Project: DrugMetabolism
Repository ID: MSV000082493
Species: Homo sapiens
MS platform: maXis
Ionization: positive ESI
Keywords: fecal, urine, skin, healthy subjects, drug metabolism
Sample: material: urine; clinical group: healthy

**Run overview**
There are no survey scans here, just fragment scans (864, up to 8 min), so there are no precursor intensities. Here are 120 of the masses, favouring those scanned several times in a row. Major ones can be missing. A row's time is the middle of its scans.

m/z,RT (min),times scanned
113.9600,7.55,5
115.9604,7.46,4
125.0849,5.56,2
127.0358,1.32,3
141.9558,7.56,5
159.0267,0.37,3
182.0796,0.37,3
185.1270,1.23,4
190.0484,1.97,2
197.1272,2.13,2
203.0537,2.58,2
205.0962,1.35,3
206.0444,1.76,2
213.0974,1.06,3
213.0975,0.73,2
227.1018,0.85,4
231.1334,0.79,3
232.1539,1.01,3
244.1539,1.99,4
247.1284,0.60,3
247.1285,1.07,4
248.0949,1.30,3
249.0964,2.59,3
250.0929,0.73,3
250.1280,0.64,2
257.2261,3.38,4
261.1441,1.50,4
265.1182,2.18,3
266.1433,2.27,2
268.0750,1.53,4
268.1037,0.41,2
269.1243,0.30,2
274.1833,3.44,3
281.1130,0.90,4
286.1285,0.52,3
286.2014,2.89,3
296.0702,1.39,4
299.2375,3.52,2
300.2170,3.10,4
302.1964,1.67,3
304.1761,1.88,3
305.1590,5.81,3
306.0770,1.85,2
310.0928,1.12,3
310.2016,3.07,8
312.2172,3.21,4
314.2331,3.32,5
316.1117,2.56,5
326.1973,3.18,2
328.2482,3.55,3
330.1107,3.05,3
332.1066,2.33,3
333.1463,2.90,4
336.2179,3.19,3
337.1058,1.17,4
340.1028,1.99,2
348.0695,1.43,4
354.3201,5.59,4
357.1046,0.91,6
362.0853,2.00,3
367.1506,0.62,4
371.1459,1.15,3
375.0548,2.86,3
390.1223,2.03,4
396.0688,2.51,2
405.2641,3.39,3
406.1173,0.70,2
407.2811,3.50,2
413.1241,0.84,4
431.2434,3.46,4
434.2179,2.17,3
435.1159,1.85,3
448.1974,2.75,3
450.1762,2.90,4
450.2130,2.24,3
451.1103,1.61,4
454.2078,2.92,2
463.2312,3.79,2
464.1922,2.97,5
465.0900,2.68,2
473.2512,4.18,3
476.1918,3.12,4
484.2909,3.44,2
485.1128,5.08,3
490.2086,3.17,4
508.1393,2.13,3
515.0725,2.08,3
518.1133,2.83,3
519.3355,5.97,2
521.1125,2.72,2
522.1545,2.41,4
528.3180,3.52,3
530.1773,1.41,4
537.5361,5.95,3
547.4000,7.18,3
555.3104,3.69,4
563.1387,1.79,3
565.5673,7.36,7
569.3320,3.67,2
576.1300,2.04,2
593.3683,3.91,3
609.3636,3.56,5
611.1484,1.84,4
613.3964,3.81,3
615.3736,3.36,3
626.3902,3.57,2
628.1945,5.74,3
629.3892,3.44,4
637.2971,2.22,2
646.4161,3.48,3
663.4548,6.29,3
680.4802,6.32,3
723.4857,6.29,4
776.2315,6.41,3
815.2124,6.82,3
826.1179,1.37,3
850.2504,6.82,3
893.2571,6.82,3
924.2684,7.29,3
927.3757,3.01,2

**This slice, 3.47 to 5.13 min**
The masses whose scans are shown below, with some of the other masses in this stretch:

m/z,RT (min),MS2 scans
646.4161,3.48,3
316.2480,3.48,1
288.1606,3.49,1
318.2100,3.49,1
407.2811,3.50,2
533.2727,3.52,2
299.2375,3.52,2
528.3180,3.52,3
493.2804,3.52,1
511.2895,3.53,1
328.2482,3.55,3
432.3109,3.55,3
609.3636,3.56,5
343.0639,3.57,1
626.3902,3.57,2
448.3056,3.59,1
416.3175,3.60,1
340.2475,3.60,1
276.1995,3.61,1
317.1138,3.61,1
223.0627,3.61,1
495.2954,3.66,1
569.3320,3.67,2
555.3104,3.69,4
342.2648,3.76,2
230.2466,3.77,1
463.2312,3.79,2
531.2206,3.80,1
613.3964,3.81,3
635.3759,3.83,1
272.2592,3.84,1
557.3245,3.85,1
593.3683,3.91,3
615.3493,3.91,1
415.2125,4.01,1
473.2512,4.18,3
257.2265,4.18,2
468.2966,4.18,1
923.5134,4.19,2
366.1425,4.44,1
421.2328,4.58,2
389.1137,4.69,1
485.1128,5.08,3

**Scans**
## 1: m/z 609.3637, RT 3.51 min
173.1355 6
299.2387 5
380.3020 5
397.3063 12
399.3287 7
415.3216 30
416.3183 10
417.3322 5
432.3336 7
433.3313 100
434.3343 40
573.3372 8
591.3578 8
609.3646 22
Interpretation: C33H53O10+; most likely C33H52O10 as [M+H]+. No structure assigned.
Annotated peaks: 609.3646 C33H53O10+ (precursor) | 573.3372 C33H49O8+ (loss of 2 H2O) | 433.3313 C27H45O4+ | 417.3322 C27H45O3+ | 415.3216 C27H43O3+ | 397.3063 C27H41O2+

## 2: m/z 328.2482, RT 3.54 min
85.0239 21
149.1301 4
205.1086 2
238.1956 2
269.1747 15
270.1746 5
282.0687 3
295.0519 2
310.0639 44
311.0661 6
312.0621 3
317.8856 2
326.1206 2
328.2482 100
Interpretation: Ion formula C18H34NO4+; adduct and structure open.

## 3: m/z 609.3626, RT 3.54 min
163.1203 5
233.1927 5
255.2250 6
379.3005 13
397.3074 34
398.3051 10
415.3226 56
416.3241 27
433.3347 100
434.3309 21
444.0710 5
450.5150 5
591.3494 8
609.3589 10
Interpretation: C33H53O10+; most likely C33H52O10 as [M+H]+. No structure assigned.

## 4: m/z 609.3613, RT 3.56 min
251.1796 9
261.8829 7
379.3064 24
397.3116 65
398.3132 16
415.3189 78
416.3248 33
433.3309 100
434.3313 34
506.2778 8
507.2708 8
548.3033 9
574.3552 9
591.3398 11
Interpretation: Best ion formula, uncertain: C33H53O10+.
Annotated peaks: 507.2708 C31H39O6+ | 433.3309 C27H45O4+ | 415.3189 C27H43O3+ | 379.3064 C20H43O6+ | 251.1796 C19H23+

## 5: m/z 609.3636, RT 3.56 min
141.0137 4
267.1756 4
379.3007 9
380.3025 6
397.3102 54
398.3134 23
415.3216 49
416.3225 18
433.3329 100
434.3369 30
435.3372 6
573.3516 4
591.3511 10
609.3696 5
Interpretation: Best ion formula, uncertain: C33H53O10+.

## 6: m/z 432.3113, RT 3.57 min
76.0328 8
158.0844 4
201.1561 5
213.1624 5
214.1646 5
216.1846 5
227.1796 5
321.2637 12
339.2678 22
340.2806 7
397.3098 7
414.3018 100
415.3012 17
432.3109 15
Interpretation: Best ion formula, uncertain: C26H42NO4+. This scan alone may not settle the call.

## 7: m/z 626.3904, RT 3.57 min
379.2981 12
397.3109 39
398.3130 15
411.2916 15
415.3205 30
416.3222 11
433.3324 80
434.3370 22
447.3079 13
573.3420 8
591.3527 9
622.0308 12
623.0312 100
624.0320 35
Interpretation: Comes out with scan 1, and together they fit one molecule, C33H52O10, as [M+H]+ there and [M+NH4]+ here. That would make the ion C33H56NO10+.

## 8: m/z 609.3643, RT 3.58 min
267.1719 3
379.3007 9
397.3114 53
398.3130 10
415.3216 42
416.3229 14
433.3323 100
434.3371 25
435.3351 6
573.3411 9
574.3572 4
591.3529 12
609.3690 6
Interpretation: Best ion formula, uncertain: C33H53O10+.
Annotated peaks: 591.3529 C33H51O9+ (loss of H2O) | 573.3411 C33H49O8+ (loss of 2 H2O) | 433.3323 C27H45O4+ | 415.3216 C27H43O3+ | 397.3114 C27H41O2+ | 379.3007 C27H39O+

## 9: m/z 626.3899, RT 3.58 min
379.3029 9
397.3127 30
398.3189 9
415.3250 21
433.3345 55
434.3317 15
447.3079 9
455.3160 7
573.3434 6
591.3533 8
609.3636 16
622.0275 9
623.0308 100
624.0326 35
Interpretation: Comes out with scan 1, and together they fit one molecule, C33H52O10, as [M+H]+ there and [M+NH4]+ here. The ion is then C33H56NO10+.

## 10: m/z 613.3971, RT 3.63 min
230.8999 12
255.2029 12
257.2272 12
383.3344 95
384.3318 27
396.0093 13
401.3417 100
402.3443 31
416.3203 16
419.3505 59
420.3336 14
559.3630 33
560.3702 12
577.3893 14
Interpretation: Ion formula C33H57O10+; adduct and structure open. This scan alone may not settle the call.

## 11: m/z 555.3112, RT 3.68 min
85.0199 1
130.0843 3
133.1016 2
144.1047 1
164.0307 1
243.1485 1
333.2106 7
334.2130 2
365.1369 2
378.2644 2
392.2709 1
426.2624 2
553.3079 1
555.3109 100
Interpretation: Small ions: 133.1016 C10H13+.

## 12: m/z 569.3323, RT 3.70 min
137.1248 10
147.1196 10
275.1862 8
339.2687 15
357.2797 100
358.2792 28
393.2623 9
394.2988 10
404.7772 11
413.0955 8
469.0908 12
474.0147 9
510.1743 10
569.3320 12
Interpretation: Best ion formula, uncertain: C30H49O10+.
Chance of each structure for C30H48O10 [M+H]+: 14% hyodeoxycholate 6-O-(beta-glucuronate), CC(CCC(=O)O)C1CCC2C3CC(OC4OC(C(=O)O)C(O)C(O)C4O)C4CC(O)CCC4(C)C3CCC12C | 4% deoxycholic acid 3-glucuronide, CC(CCC(=O)O)C1CCC2C3CCC4CC(OC5OC(C(=O)O)C(O)C(O)C5O)CCC4(C)C3CC(O)C12C | 4% CC(CCC(=O)O)C1CCC2C3C(O)CC4CC(OC5OC(C(=O)O)C(O)C(O)C5O)CCC4(C)C3CCC12C | 78% other
Annotated peaks: 569.3320 C30H49O10+ (precursor) | 393.2623 C23H37O5+ | 357.2797 C24H37O2+ | 339.2687 C24H35O+ | 275.1862 C14H27O5+

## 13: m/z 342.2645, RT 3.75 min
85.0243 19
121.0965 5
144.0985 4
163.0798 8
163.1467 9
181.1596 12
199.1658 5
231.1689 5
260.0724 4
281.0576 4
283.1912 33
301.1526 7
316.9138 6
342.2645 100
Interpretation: Best ion formula, uncertain: C19H36NO4+.

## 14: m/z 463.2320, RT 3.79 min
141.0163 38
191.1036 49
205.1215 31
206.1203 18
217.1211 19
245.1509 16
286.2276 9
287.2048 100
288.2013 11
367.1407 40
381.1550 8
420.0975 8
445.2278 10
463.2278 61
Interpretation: Ion formula C25H35O8+; adduct and structure open. This scan alone may not settle the call.

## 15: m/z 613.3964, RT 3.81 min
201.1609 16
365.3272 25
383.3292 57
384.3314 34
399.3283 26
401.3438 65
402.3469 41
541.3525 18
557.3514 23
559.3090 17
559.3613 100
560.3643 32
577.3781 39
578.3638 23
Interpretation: Best ion formula, uncertain: C33H57O10+. This scan alone may not settle the call.

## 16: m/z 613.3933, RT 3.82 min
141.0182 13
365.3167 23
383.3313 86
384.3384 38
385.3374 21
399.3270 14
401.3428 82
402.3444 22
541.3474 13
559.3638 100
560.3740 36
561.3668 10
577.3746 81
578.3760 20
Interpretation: C33H57O10+; most likely C33H56O10 as [M+H]+. No structure assigned.
Chance of each structure for C33H56O10 [M+H]+: 21% cholestane-3,7,12,25-tetrol-3-glucuronide, CC(CCCC(C)(C)O)C1CCC2C3C(O)CC4CC(OC5OC(C(=O)O)C(O)C(O)C5O)CCC4(C)C3CC(O)C12C | 79% other
Annotated peaks: 577.3746 C33H53O8+ (loss of 2 H2O) | 559.3638 C33H51O7+ (loss of 3 H2O) | 541.3474 C33H49O6+ | 399.3270 C27H43O2+ | 384.3384 C27H44O+• | 383.3313 C27H43O+ | 141.0182 C6H5O4+

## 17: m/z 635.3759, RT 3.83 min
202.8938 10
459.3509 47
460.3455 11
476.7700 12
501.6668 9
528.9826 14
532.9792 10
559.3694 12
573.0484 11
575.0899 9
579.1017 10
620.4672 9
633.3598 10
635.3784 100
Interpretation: Appears at about the same time as scan 16, and together they fit one molecule, C33H56O10, as [M+H]+ there and [M+Na]+ here. So this ion is probably C33H56NaO10+.

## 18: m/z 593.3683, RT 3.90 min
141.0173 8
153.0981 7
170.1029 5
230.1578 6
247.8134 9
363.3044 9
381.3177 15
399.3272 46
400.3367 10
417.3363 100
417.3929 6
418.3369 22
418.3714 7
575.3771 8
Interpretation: Best ion formula, uncertain: C33H53O9+.
Annotated peaks: 417.3363 C27H45O3+ | 363.3044 C27H39+ | 141.0173 C6H5O4+

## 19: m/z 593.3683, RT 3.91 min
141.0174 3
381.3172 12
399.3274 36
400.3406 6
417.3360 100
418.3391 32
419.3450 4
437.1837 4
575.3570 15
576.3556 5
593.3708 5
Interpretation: Losses from the precursor: H2O to 575.3570, C6H8O6 to 417.3360.

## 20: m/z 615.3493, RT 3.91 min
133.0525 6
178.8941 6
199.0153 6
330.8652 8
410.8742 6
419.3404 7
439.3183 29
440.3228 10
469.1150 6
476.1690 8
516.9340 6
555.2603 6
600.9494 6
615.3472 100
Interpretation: Best ion formula, uncertain: C33H52NaO9+.

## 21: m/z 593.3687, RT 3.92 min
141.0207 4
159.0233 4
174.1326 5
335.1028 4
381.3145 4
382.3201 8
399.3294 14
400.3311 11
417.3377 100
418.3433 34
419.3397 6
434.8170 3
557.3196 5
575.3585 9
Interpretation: Losses from the precursor: C6H8O6 to 417.3377. Candidate ion formulas, none certain: C34H49N4O5+ 0.11.

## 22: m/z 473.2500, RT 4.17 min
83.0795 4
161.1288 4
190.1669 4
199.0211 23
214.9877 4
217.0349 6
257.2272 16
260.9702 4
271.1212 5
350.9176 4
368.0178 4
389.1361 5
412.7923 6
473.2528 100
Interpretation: Best ion formula, uncertain: C25H38NaO7+.
Annotated peaks: 473.2528 C25H38NaO7+ (precursor) | 257.2272 C19H29+ | 217.0349 C8H9O7+ | 199.0211 C6H8NaO6+

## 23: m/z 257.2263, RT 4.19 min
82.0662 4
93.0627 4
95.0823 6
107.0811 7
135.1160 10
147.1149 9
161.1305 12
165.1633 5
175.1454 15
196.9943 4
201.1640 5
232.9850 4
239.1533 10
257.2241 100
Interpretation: Best ion formula, uncertain: C19H29+. This scan alone may not settle the call.

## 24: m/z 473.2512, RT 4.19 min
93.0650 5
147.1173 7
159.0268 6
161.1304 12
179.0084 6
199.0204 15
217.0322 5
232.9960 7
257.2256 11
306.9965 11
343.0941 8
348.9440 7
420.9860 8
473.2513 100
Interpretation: Best ion formula, uncertain: C25H38NaO7+.

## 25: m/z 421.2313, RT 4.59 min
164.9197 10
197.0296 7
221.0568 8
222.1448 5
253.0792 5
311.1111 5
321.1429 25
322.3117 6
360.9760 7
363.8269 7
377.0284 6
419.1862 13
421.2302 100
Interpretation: Likely Tri(butoxyethyl)phosphate, CCCCOCCOP(=O)(OCCOCCCC)OCCOCCCC or a close isomer (C18H39O7P, [M+Na]+).

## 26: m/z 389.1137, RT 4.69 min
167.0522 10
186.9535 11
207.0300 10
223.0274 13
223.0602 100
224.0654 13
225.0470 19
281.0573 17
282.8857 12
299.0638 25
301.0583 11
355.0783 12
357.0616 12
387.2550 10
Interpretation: Best ion formula, uncertain: C22H17N2O5+.
Annotated peaks: 357.0616 C21H11NO5+• | 299.0638 C15H11N2O5+ (loss of C7H6) | 223.0602 C11H11O5+

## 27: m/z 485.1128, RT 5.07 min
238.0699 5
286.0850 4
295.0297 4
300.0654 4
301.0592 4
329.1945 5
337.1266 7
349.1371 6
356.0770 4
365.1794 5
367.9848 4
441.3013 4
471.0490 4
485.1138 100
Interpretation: Best ion formula, uncertain: C23H21F3N2NaO3S+. This ion alone may not settle the call.

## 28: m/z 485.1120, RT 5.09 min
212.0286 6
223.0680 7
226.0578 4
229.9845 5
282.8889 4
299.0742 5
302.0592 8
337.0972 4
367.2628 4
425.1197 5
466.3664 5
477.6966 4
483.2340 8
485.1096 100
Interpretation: Best ion formula, uncertain: C23H21F3N2NaO3S+. This ion alone may not settle the call.
Annotated peaks: 485.1096 C23H21F3N2NaO3S+ (precursor) | 425.1197 C22H19F3NNaO3+•

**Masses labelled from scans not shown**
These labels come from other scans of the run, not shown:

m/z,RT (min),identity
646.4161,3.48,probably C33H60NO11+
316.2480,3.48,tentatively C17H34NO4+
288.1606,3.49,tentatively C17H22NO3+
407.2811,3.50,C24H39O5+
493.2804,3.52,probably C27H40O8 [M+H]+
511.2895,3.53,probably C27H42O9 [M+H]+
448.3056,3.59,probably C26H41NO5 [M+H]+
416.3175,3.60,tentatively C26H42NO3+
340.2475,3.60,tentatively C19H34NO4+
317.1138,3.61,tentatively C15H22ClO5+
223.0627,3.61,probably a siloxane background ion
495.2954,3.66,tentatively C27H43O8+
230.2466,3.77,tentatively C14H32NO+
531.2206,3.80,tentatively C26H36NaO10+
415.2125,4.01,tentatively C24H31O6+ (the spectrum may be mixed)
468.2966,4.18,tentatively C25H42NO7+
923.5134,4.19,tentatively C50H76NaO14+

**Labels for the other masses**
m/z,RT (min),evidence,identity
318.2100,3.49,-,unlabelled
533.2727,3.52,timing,probably [M+Na]+ of the molecule that gives 511.2895 (C27H42O9)
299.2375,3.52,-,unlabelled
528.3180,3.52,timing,probably [M+NH4]+ of the molecule that gives 511.2895 (C27H42O9)
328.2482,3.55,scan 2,probably C18H34NO4+
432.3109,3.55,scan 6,tentatively C26H42NO4+
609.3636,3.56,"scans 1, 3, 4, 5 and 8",probably C33H52O10 [M+H]+
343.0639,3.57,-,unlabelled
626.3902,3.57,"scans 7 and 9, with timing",probably [M+NH4]+ of the molecule that gives 609.3636 (C33H52O10)
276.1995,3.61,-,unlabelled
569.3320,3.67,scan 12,tentatively C30H49O10+
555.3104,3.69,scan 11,unlabelled
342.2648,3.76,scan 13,tentatively C19H36NO4+
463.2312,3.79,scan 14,probably C25H35O8+
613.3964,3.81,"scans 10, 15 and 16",probably C33H56O10 [M+H]+
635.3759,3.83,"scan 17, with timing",probably [M+Na]+ of the molecule that gives 613.3964 (C33H56O10)
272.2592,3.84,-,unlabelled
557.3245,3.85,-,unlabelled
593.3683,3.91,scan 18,tentatively C33H53O9+
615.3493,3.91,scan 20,tentatively C33H52NaO9+
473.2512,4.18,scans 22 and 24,tentatively C25H38NaO7+
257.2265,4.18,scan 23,tentatively C19H29+
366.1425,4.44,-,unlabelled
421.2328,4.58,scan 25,"likely Tri(butoxyethyl)phosphate or an isomer, C18H39O7P [M+Na]+, usually a lab contaminant"
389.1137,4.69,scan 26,tentatively C22H17N2O5+
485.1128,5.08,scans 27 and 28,tentatively C23H21F3N2NaO3S+

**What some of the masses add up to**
- At 3.53 min, 3 masses probably come from one molecule, C27H42O9: 511.2895 [M+H]+, 533.2727 [M+Na]+ and 528.3180 [M+NH4]+.
- At 3.56 min, 2 masses probably come from one molecule, C33H52O10: 609.3636 [M+H]+ and 626.3902 [M+NH4]+.
- At 3.81 min, 2 masses probably come from one molecule, C33H56O10: 613.3964 [M+H]+ and 635.3759 [M+Na]+.